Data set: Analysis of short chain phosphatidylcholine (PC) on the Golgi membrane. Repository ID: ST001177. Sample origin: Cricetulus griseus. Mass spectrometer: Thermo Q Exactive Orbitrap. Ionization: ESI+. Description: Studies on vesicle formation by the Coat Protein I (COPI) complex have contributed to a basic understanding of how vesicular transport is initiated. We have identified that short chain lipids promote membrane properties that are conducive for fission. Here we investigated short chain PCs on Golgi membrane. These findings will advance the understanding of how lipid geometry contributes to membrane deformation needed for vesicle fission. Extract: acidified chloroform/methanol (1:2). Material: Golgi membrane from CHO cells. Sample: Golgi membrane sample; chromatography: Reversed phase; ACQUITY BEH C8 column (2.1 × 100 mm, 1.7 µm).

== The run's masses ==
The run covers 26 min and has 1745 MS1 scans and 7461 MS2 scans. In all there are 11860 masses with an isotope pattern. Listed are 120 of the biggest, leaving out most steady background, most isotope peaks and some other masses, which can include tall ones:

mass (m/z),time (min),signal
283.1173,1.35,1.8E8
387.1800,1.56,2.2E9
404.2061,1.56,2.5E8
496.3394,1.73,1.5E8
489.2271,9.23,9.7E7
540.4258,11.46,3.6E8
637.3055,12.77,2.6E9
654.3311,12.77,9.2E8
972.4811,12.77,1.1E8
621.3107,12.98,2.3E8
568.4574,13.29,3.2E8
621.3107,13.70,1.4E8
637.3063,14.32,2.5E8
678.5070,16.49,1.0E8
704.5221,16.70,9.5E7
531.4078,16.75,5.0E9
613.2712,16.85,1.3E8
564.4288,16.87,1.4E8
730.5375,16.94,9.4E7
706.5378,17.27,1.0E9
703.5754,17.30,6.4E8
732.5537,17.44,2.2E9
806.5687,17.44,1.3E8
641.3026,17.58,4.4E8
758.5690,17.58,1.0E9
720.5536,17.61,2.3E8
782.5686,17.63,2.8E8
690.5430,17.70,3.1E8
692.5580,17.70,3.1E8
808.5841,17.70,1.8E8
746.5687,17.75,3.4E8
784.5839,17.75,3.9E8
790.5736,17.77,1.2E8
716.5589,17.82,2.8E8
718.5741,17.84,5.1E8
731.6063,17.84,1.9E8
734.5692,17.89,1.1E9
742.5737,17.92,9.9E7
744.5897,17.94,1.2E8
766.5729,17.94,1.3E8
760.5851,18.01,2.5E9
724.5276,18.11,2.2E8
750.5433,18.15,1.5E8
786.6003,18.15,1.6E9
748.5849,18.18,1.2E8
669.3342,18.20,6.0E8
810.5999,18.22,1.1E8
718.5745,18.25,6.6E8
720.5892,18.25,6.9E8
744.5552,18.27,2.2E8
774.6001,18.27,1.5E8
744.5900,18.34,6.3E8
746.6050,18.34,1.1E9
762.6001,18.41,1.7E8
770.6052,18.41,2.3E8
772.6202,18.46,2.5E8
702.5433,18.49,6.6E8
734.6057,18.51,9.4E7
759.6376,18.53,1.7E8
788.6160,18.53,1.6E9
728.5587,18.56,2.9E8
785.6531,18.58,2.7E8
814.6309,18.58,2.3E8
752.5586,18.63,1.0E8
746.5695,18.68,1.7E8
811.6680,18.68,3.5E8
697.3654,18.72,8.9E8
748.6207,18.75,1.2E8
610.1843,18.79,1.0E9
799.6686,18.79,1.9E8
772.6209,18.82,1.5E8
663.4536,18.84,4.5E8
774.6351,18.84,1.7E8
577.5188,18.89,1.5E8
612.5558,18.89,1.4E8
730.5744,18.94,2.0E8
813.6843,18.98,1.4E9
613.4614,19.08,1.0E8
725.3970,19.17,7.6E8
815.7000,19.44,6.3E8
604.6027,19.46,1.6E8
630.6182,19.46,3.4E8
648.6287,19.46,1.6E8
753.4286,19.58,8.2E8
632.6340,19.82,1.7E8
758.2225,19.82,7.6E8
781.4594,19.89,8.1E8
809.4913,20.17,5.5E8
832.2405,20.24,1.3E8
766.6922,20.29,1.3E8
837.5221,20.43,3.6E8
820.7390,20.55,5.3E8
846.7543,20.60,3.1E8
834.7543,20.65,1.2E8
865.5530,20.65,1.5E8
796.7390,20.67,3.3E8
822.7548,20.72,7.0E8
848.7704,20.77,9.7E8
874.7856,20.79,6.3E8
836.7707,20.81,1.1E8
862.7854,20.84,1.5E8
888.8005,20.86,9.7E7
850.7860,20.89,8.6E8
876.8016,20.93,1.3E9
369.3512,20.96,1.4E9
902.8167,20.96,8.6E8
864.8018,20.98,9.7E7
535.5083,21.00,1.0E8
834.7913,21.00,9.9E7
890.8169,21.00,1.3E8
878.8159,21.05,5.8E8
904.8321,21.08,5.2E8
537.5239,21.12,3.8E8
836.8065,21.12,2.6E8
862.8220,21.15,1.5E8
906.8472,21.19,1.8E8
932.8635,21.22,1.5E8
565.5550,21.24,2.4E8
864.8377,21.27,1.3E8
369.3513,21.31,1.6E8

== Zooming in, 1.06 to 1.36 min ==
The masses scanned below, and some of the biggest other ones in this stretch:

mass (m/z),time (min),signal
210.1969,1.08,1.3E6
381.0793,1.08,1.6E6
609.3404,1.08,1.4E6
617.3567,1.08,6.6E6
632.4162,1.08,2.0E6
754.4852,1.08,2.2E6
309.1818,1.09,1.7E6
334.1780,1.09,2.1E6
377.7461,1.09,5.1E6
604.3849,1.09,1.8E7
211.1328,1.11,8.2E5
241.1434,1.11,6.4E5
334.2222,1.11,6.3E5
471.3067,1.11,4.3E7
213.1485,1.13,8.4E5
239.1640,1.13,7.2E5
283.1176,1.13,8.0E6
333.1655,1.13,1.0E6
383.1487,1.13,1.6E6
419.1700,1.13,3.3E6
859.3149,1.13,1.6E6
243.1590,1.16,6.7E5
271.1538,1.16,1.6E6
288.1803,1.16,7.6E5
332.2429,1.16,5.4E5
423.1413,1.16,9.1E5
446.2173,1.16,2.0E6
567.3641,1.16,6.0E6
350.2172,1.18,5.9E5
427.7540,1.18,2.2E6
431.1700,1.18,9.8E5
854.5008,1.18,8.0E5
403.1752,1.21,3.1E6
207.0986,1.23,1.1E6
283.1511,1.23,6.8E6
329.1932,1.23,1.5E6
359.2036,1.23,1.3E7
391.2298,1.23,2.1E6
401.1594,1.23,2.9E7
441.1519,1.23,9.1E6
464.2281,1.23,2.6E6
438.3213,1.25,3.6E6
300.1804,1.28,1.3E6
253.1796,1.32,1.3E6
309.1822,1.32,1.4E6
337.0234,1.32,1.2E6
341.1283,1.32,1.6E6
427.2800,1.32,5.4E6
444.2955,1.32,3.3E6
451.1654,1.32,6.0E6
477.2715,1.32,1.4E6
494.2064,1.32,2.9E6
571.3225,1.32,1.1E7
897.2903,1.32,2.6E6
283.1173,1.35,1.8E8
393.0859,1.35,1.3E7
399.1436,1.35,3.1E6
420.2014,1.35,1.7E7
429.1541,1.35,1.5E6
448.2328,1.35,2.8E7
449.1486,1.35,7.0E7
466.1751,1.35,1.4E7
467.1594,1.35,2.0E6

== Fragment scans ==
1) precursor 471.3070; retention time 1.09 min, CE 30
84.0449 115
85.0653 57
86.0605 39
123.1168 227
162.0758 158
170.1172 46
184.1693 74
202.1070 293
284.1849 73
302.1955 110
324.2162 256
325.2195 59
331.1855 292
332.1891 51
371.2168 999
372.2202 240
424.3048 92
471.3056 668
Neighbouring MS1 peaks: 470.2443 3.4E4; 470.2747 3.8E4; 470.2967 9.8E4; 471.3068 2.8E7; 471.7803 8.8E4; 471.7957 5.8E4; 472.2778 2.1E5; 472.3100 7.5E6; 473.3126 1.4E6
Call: Ion formula probably C24H43N2O7+. This scan alone may not settle the call.

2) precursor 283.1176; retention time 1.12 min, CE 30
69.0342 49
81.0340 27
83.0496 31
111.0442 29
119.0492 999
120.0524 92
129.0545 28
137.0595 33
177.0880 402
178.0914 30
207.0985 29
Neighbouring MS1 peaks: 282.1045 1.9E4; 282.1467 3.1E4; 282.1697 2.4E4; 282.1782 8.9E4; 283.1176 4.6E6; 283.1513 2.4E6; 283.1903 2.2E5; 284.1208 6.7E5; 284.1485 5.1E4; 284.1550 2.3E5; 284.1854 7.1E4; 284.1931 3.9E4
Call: The ion is C14H19O6+. Another ion of the same compound would help confirm this. (p = 0.91).
Peaks: 69.0342 C4H5O+ | 119.0492 C8H7O+

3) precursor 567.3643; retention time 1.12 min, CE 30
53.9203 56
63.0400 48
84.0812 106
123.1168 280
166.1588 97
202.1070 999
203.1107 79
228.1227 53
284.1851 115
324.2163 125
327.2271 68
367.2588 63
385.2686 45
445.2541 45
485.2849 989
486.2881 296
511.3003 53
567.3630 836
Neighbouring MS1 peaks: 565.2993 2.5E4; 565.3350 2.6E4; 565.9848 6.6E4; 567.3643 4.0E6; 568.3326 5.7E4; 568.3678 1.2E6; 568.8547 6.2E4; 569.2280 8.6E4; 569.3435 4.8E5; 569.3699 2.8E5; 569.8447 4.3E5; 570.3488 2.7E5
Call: Ion C30H51N2O8+, likely [M+H]+ of C30H50N2O8; structure open. (p = 0.88).
Peaks: 84.0812 C5H10N+ | 166.1588 C11H20N+ | 202.1070 C9H16NO4+ | 228.1227 C11H18NO4+ | 367.2588 C20H35N2O4+ | 445.2541 C21H37N2O8+ | 485.2849 C24H41N2O8+ | 567.3630 precursor

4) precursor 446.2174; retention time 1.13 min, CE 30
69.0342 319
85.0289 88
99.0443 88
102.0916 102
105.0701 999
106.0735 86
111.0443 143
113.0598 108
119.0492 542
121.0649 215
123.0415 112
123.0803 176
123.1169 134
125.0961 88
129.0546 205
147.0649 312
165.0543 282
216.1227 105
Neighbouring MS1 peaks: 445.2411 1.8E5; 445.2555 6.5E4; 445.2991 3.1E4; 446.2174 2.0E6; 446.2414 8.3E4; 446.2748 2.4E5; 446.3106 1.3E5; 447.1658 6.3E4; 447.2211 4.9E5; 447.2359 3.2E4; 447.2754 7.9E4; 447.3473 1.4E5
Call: Ranked ion formulas (unconfirmed): C24H32NO7+ 0.87. If C24H32NO7+: fragments: 216.1227 C10H18NO4+, 165.0543 C9H9O3+, 147.0649 C6H11O4+, 129.0546 C6H9O3+, 125.0961 C8H13O+, 123.0803 C8H11O+, 121.0649 C8H9O+, 119.0492 C8H7O+, 113.0598 C6H9O2+, 111.0443 C6H7O2+, 105.0701 C8H9+, 99.0443 C5H7O2+, 85.0289 C4H5O2+, 69.0342 C4H5O+.

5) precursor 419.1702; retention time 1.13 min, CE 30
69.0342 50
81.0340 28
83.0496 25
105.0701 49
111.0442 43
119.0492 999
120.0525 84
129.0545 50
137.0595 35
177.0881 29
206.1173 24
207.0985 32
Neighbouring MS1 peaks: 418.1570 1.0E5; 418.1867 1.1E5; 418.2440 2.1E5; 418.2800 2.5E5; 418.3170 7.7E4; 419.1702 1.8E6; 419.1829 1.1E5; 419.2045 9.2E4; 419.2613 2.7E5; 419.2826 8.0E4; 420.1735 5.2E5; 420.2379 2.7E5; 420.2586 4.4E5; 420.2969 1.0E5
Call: The ion is C22H27O8+. (p = 0.96). Class: Benzene and substituted derivatives.
Peaks: 69.0342 C4H5O+ | 105.0701 C8H9+ | 111.0442 C6H7O2+ | 119.0492 C8H7O+ | 129.0545 C6H9O3+
Chance of each structure for C22H26O8 [M+H]+: Cc1ccc(C(=O)OCC(O)C(O)C(O)C(O)COC(=O)c2ccc(C)cc2)cc1 (in silico) 0.14 | none of these 0.86

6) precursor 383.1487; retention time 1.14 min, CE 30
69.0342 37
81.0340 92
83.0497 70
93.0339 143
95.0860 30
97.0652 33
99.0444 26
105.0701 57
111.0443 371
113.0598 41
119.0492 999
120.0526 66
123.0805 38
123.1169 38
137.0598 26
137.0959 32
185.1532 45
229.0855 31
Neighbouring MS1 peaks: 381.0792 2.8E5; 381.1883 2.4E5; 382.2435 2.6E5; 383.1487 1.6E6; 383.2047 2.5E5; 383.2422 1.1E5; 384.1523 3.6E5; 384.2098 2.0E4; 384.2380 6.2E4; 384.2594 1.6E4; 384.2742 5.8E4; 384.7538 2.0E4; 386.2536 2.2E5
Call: The ion is C22H23O6+. (p = 0.98).
Peaks: 81.0340 C5H5O+ | 83.0497 C5H7O+ | 93.0339 C6H5O+ | 105.0701 C8H9+ | 111.0443 C6H7O2+ | 113.0598 C6H9O2+ | 119.0492 C8H7O+

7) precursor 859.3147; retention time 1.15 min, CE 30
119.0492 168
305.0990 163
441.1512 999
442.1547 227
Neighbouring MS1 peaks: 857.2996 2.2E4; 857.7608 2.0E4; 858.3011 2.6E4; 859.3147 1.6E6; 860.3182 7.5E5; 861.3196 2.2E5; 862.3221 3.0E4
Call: The ion is C44H52NaO16+. Another ion of the same compound would help confirm this. (p = 0.92).
Peaks: 119.0492 C8H7O+ | 305.0990 C14H18NaO6+ | 441.1512 C22H26NaO8+

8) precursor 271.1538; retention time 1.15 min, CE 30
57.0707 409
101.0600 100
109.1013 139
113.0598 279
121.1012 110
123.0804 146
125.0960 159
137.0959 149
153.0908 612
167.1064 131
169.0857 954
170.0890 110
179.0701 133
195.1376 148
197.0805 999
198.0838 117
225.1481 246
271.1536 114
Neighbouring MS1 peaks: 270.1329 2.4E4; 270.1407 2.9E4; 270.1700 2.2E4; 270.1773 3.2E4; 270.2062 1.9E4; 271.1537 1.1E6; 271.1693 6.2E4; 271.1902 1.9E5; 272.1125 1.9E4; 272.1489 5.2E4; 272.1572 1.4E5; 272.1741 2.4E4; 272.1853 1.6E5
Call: The ion is C14H23O5+. (p = 0.99).
Peaks: 57.0707 C4H9+ | 101.0600 C5H9O2+ | 109.1013 C8H13+ | 113.0598 C6H9O2+ | 121.1012 C9H13+ | 123.0804 C8H11O+ | 125.0960 C8H13O+ | 137.0959 C9H13O+ | 153.0908 C9H13O2+ | 167.1064 C10H15O2+ | 169.0857 C9H13O3+ | 195.1376 C12H19O2+ | 197.0805 C10H13O4+ | 225.1481 C13H21O3+ | 271.1536 precursor

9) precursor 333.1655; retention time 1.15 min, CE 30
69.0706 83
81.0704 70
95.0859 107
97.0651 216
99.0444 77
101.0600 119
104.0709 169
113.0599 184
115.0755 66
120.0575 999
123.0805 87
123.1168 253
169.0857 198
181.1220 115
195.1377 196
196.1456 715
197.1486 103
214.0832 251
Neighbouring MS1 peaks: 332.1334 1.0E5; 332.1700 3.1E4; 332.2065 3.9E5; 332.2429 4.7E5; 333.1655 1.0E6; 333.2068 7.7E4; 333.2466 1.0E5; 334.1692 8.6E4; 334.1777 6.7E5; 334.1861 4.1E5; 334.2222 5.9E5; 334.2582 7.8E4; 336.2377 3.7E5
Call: Ion C14H25N2O7+, likely [M+H]+ of C14H24N2O7; structure open. This spectrum alone may not be enough to confirm it. (p = 0.70).
Peaks: 69.0706 C5H9+ | 81.0704 C6H9+ | 95.0859 C7H11+ | 97.0651 C6H9O+ | 99.0444 C5H7O2+ | 101.0600 C5H9O2+ | 104.0709 C4H10NO2+ | 113.0599 C6H9O2+ | 115.0755 C6H11O2+ | 120.0575 C8H8O+• | 123.0805 C8H11O+ | 169.0857 C9H13O3+ | 181.1220 C11H17O2+ | 195.1377 C12H19O2+ | 214.0832 C10H14O5+•
Chance of each structure for C14H24N2O7 [M+H]+: CCCCCC(=O)NC(CC(=O)O)C(=O)NC(C(=O)O)C(C)O (in silico) 0.13 | none of these 0.87

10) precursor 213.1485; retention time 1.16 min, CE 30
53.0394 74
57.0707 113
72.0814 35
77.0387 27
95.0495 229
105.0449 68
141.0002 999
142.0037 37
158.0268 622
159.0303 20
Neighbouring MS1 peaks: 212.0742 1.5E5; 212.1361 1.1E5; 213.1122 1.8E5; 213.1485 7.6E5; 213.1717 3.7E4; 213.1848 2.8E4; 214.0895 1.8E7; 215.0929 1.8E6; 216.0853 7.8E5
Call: Ion C12H21O3+, likely [M+H]+ of C12H20O3; structure open. Some main peaks are unassigned, so the spectrum may be mixed.

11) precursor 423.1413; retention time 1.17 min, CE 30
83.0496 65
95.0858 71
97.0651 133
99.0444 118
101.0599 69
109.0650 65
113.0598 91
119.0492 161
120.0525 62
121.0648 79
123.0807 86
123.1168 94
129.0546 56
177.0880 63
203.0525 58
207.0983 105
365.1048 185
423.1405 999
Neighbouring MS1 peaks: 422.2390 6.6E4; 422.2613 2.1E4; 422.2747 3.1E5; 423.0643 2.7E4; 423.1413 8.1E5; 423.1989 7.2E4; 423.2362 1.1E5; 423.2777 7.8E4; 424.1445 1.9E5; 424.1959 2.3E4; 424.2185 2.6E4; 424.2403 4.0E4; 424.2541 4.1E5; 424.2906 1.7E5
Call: Ion formula probably C22H24NaO7+. (p = 0.57).
Peaks: 83.0496 C5H7O+ | 95.0858 C7H11+ | 97.0651 C6H9O+ | 99.0444 C5H7O2+ | 101.0599 C5H9O2+ | 109.0650 C7H9O+ | 113.0598 C6H9O2+ | 119.0492 C8H7O+ | 121.0648 C8H9O+ | 123.0807 C8H11O+ | 129.0546 C6H9O3+ | 177.0880 C9H14NaO2+ | 203.0525 C6H12NaO6+ | 423.1405 precursor

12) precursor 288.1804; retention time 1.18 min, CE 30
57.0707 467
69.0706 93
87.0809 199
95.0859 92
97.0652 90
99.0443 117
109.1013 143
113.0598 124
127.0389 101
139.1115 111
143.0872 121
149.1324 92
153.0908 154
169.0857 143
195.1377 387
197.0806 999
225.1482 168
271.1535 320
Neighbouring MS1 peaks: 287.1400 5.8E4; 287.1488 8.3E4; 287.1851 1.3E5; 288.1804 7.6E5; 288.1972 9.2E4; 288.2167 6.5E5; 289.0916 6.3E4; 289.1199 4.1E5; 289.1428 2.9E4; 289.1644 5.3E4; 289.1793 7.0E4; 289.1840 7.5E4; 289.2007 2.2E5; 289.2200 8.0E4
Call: Ion formula probably C14H26NO5+. (p = 0.76) The spectrum may be mixed.
Peaks: 57.0707 C4H9+ | 69.0706 C5H9+ | 87.0809 C5H11O+ | 95.0859 C7H11+ | 97.0652 C6H9O+ | 99.0443 C5H7O2+ | 109.1013 C8H13+ | 113.0598 C6H9O2+ | 127.0389 C6H7O3+ | 139.1115 C9H15O+ | 149.1324 C11H17+ | 153.0908 C9H13O2+ | 169.0857 C9H13O3+ | 195.1377 C12H19O2+ | 225.1482 C13H21O3+ | 271.1535 C14H23O5+

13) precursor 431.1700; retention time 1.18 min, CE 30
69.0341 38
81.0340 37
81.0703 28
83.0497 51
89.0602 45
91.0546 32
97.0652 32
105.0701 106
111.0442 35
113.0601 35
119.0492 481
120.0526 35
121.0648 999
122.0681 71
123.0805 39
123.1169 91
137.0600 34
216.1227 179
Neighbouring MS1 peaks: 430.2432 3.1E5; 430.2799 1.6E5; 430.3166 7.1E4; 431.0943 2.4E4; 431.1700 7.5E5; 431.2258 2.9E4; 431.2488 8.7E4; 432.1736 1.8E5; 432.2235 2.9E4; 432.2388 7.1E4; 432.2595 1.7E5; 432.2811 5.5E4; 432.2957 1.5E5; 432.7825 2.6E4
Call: Ion formula probably C23H27O8+. (p = 0.74).
Peaks: 83.0497 C5H7O+ | 89.0602 C4H9O2+ | 105.0701 C8H9+ | 119.0492 C8H7O+ | 121.0648 C8H9O+

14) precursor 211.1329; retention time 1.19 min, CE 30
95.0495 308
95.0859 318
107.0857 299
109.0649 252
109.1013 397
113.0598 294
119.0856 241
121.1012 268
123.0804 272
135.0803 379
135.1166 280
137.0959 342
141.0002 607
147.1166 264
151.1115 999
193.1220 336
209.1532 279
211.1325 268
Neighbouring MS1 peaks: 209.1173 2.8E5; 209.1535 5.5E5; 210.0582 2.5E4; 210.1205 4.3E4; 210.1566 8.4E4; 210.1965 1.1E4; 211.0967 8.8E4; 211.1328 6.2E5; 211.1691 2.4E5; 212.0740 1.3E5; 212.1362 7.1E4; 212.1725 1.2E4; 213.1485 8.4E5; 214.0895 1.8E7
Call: Precursor loses H2O to 193.1220, C2H4O2 to 151.1115, CH2O2 + H2O to 147.1166. Small ions: 147.1166 C11H15+, 135.1166 C10H15+, 123.0804 C8H11O+, 121.1012 C9H13+, 119.0856 C9H11+, 113.0598 C6H9O2+, 109.1013 C8H13+, 109.0649 C7H9O+, 107.0857 C8H11+, 95.0859 C7H11+, 95.0495 C6H7O+.

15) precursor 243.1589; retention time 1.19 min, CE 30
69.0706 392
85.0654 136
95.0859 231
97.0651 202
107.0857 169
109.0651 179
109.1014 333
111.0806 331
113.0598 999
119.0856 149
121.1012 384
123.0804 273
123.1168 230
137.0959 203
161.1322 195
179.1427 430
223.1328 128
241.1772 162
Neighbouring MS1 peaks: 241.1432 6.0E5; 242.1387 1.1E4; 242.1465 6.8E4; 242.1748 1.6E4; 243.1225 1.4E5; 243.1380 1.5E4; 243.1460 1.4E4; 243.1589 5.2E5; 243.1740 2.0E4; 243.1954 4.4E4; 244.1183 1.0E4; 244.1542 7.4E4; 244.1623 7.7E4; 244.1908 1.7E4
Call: Ion C13H23O4+, likely [M+H]+ of C13H22O4; structure open. (p = 0.82).
Peaks: 69.0706 C5H9+ | 85.0654 C5H9O+ | 95.0859 C7H11+ | 97.0651 C6H9O+ | 107.0857 C8H11+ | 109.0651 C7H9O+ | 109.1014 C8H13+ | 111.0806 C7H11O+ | 113.0598 C6H9O2+ | 119.0856 C9H11+ | 121.1012 C9H13+ | 123.0804 C8H11O+ | 137.0959 C9H13O+ | 161.1322 C12H17+ | 179.1427 C12H19O+

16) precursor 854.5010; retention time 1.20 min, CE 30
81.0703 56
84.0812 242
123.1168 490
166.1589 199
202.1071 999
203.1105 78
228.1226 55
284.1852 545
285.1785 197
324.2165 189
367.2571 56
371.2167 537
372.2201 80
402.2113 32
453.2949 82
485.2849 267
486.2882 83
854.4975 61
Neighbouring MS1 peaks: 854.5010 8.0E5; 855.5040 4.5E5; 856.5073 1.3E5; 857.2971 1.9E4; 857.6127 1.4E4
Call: Small ions: 166.1589 C11H20N+, 84.0812 C5H10N+, 81.0703 C6H9+. Often a marker: 84.0812 (lysine or pipecolate immonium); isomers are possible.

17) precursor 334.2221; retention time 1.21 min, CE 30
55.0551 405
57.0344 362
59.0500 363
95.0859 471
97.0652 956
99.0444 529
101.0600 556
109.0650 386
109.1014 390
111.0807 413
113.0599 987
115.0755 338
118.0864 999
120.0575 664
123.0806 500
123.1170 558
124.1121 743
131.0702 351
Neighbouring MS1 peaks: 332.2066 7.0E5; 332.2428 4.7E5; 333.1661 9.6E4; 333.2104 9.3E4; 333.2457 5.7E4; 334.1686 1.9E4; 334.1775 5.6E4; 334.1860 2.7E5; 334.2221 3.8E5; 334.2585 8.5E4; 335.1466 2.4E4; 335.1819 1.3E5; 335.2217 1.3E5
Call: The ion is C16H32NO6+. (p = 0.98).
Peaks: 55.0551 C4H7+ | 57.0344 C3H5O+ | 59.0500 C3H7O+ | 95.0859 C7H11+ | 97.0652 C6H9O+ | 99.0444 C5H7O2+ | 101.0600 C5H9O2+ | 109.0650 C7H9O+ | 109.1014 C8H13+ | 111.0807 C7H11O+ | 113.0599 C6H9O2+ | 115.0755 C6H11O2+ | 120.0575 C8H8O+• | 123.0806 C8H11O+ | 131.0702 C6H11O3+

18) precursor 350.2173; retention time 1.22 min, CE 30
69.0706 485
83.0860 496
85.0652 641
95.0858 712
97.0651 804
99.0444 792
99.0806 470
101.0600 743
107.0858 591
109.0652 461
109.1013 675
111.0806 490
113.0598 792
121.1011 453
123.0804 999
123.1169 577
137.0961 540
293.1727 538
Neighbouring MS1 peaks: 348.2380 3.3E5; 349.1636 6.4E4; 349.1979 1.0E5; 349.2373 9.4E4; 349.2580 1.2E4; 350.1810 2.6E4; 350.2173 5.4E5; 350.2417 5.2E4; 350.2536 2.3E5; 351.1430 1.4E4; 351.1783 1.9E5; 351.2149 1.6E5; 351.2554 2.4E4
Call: Ion formula probably C16H32NO7+. This spectrum alone may not be enough to confirm it. (p = 0.61).
Peaks: 69.0706 C5H9+ | 83.0860 C6H11+ | 85.0652 C5H9O+ | 95.0858 C7H11+ | 97.0651 C6H9O+ | 99.0444 C5H7O2+ | 99.0806 C6H11O+ | 101.0600 C5H9O2+ | 107.0858 C8H11+ | 109.0652 C7H9O+ | 109.1013 C8H13+ | 111.0806 C7H11O+ | 113.0598 C6H9O2+ | 121.1011 C9H13+ | 123.0804 C8H11O+ | 137.0961 C9H13O+

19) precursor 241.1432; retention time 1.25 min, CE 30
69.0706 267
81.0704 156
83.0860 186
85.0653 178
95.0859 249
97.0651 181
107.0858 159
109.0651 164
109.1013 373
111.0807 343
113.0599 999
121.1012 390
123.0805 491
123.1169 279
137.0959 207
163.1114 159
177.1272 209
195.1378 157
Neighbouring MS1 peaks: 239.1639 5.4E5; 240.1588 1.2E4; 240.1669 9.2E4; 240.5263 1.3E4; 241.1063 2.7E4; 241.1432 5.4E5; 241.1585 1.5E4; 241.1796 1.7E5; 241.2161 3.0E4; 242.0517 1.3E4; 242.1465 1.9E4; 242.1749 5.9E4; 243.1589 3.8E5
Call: Ion C13H21O4+, likely [M+H]+ of C13H20O4; structure open. (p = 0.75).
Peaks: 69.0706 C5H9+ | 81.0704 C6H9+ | 83.0860 C6H11+ | 85.0653 C5H9O+ | 95.0859 C7H11+ | 97.0651 C6H9O+ | 107.0858 C8H11+ | 109.0651 C7H9O+ | 109.1013 C8H13+ | 111.0807 C7H11O+ | 113.0599 C6H9O2+ | 121.1012 C9H13+ | 123.0805 C8H11O+ | 137.0959 C9H13O+ | 163.1114 C11H15O+ | 177.1272 C12H17O+ | 195.1378 C12H19O2+

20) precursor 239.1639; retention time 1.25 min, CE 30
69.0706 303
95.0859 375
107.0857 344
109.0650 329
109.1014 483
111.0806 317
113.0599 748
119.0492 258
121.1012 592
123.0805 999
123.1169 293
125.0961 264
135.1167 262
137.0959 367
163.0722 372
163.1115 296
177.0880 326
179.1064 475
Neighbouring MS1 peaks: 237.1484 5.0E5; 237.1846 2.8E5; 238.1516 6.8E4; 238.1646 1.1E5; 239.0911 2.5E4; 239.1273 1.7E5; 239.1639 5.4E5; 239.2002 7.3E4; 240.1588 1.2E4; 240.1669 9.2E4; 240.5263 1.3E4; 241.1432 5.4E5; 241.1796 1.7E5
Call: The ion is C14H23O3+. (p = 1.00).
Peaks: 69.0706 C5H9+ | 95.0859 C7H11+ | 107.0857 C8H11+ | 109.0650 C7H9O+ | 109.1014 C8H13+ | 111.0806 C7H11O+ | 113.0599 C6H9O2+ | 119.0492 C8H7O+ | 121.1012 C9H13+ | 123.0805 C8H11O+ | 125.0961 C8H13O+ | 135.1167 C10H15+ | 137.0959 C9H13O+ | 163.1115 C11H15O+ | 179.1064 C11H15O2+

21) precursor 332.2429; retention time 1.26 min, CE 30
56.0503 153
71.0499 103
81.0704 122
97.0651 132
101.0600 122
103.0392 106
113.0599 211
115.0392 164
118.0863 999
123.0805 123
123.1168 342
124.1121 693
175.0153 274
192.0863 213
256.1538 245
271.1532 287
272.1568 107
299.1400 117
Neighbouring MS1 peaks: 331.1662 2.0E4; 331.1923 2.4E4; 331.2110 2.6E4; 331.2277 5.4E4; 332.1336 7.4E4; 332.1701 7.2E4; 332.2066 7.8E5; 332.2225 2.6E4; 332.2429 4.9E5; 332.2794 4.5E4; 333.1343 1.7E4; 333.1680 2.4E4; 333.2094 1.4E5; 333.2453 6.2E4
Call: Ion formula probably C17H34NO5+. (p = 0.61) The spectrum may be mixed.
Peaks: 56.0503 C3H6N+ | 71.0499 C4H7O+ | 81.0704 C6H9+ | 97.0651 C6H9O+ | 101.0600 C5H9O2+ | 103.0392 C4H7O3+ | 113.0599 C6H9O2+ | 115.0392 C5H7O3+ | 118.0863 C5H12NO2+ | 123.0805 C8H11O+ | 124.1121 C8H14N+ | 192.0863 C7H14NO5+

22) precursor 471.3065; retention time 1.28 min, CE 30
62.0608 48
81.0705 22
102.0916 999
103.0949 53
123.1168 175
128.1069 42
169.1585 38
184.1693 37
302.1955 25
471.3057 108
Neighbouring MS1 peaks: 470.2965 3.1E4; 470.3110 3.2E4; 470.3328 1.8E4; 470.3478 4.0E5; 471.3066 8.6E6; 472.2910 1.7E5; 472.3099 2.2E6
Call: Ion formula probably C24H43N2O7+. (p = 0.80).
Peaks: 62.0608 C2H8NO+ | 102.0916 C5H12NO+ | 128.1069 C7H14NO+ | 471.3057 precursor

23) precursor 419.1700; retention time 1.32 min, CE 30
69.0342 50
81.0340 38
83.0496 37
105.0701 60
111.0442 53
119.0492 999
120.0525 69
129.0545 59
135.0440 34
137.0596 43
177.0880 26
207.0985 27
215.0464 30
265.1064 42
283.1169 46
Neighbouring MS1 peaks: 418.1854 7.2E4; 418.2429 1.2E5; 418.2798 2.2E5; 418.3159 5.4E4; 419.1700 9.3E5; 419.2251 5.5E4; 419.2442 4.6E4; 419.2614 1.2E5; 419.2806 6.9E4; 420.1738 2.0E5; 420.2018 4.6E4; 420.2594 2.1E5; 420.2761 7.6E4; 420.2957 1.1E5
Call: The ion is C22H27O8+. (p = 0.96).
Peaks: 69.0342 C4H5O+ | 105.0701 C8H9+ | 111.0442 C6H7O2+ | 119.0492 C8H7O+ | 129.0545 C6H9O3+ | 137.0596 C8H9O2+
Chance of each structure for C22H26O8 [M+H]+: Cc1ccc(C(=O)OCC(O)C(O)C(O)C(O)COC(=O)c2ccc(C)cc2)cc1 (in silico) 0.14 | none of these 0.86

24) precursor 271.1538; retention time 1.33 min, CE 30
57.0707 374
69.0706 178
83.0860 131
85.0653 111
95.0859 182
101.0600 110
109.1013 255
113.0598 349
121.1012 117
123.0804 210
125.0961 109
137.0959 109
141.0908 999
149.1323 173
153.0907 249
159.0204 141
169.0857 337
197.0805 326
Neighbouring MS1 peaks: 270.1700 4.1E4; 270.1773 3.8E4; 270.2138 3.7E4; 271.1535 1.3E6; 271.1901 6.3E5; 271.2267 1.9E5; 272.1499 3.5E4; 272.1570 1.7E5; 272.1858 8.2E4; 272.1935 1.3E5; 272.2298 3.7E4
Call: The ion is C14H23O5+. (p = 0.99).
Peaks: 57.0707 C4H9+ | 69.0706 C5H9+ | 83.0860 C6H11+ | 85.0653 C5H9O+ | 95.0859 C7H11+ | 101.0600 C5H9O2+ | 109.1013 C8H13+ | 113.0598 C6H9O2+ | 121.1012 C9H13+ | 123.0804 C8H11O+ | 125.0961 C8H13O+ | 137.0959 C9H13O+ | 141.0908 C8H13O2+ | 149.1323 C11H17+ | 153.0907 C9H13O2+ | 169.0857 C9H13O3+ | 197.0805 C10H13O4+

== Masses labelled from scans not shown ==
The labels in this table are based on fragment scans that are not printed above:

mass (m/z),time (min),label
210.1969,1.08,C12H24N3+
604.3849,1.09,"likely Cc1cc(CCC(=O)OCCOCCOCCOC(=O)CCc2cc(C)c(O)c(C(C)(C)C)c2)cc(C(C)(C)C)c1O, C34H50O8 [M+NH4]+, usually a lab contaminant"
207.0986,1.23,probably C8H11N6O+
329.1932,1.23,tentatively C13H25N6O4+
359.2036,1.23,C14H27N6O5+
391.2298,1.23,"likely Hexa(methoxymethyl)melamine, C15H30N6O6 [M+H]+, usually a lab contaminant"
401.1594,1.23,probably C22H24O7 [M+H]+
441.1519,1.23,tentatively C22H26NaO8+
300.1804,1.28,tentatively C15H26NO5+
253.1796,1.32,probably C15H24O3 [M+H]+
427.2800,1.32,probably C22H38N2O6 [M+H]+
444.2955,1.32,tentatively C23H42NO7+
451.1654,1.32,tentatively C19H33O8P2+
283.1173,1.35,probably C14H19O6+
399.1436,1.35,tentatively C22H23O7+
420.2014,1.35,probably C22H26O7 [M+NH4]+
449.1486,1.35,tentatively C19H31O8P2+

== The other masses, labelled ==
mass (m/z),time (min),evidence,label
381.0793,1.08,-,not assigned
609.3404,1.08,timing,"probably [M+Na]+ of the molecule that gives 604.3849 (C34H50O8), usually a lab contaminant"
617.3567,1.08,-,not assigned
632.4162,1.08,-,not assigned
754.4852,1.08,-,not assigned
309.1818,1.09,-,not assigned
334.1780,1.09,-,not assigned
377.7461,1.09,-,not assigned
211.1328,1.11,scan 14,not assigned
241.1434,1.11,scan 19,probably C13H20O4 [M+H]+
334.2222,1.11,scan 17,C16H32NO6+
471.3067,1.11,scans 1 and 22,tentatively C24H43N2O7+
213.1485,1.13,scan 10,probably C12H20O3 [M+H]+ (the spectrum may be mixed)
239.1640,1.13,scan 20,C14H23O3+
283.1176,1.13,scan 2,probably C14H19O6+
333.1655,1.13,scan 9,probably C14H24N2O7 [M+H]+
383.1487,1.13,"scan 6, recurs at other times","C22H23O6+ (perhaps background, or a peak's tail)"
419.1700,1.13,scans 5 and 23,C22H27O8+
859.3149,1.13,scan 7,probably C44H52NaO16+
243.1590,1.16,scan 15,probably C13H22O4 [M+H]+
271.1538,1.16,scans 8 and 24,C14H23O5+
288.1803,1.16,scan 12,tentatively C14H26NO5+ (the spectrum may be mixed)
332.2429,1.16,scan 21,tentatively C17H34NO5+ (the spectrum may be mixed)
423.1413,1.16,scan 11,tentatively C22H24NaO7+
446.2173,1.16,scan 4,not assigned
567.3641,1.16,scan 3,probably C30H50N2O8 [M+H]+
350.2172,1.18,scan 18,tentatively C16H32NO7+
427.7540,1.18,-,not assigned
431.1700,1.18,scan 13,tentatively C23H27O8+
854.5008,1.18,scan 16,not assigned
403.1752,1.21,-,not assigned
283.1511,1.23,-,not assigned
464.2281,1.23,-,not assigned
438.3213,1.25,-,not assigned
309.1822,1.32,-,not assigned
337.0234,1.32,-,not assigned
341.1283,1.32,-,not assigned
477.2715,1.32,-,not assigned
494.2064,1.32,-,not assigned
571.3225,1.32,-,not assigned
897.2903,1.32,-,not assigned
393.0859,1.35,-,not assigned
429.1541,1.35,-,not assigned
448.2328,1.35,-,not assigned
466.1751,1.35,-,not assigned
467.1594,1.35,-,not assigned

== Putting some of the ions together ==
- At 1.09 min, 2 masses probably come from one molecule, likely Cc1cc(CCC(=O)OCCOCCOCCOC(=O)CCc2cc(C)c(O)c(C(C)(C)C)c2)cc(C(C)(C)C)c1O (C34H50O8), usually a lab contaminant: 604.3849 [M+NH4]+ and 609.3404 [M+Na]+.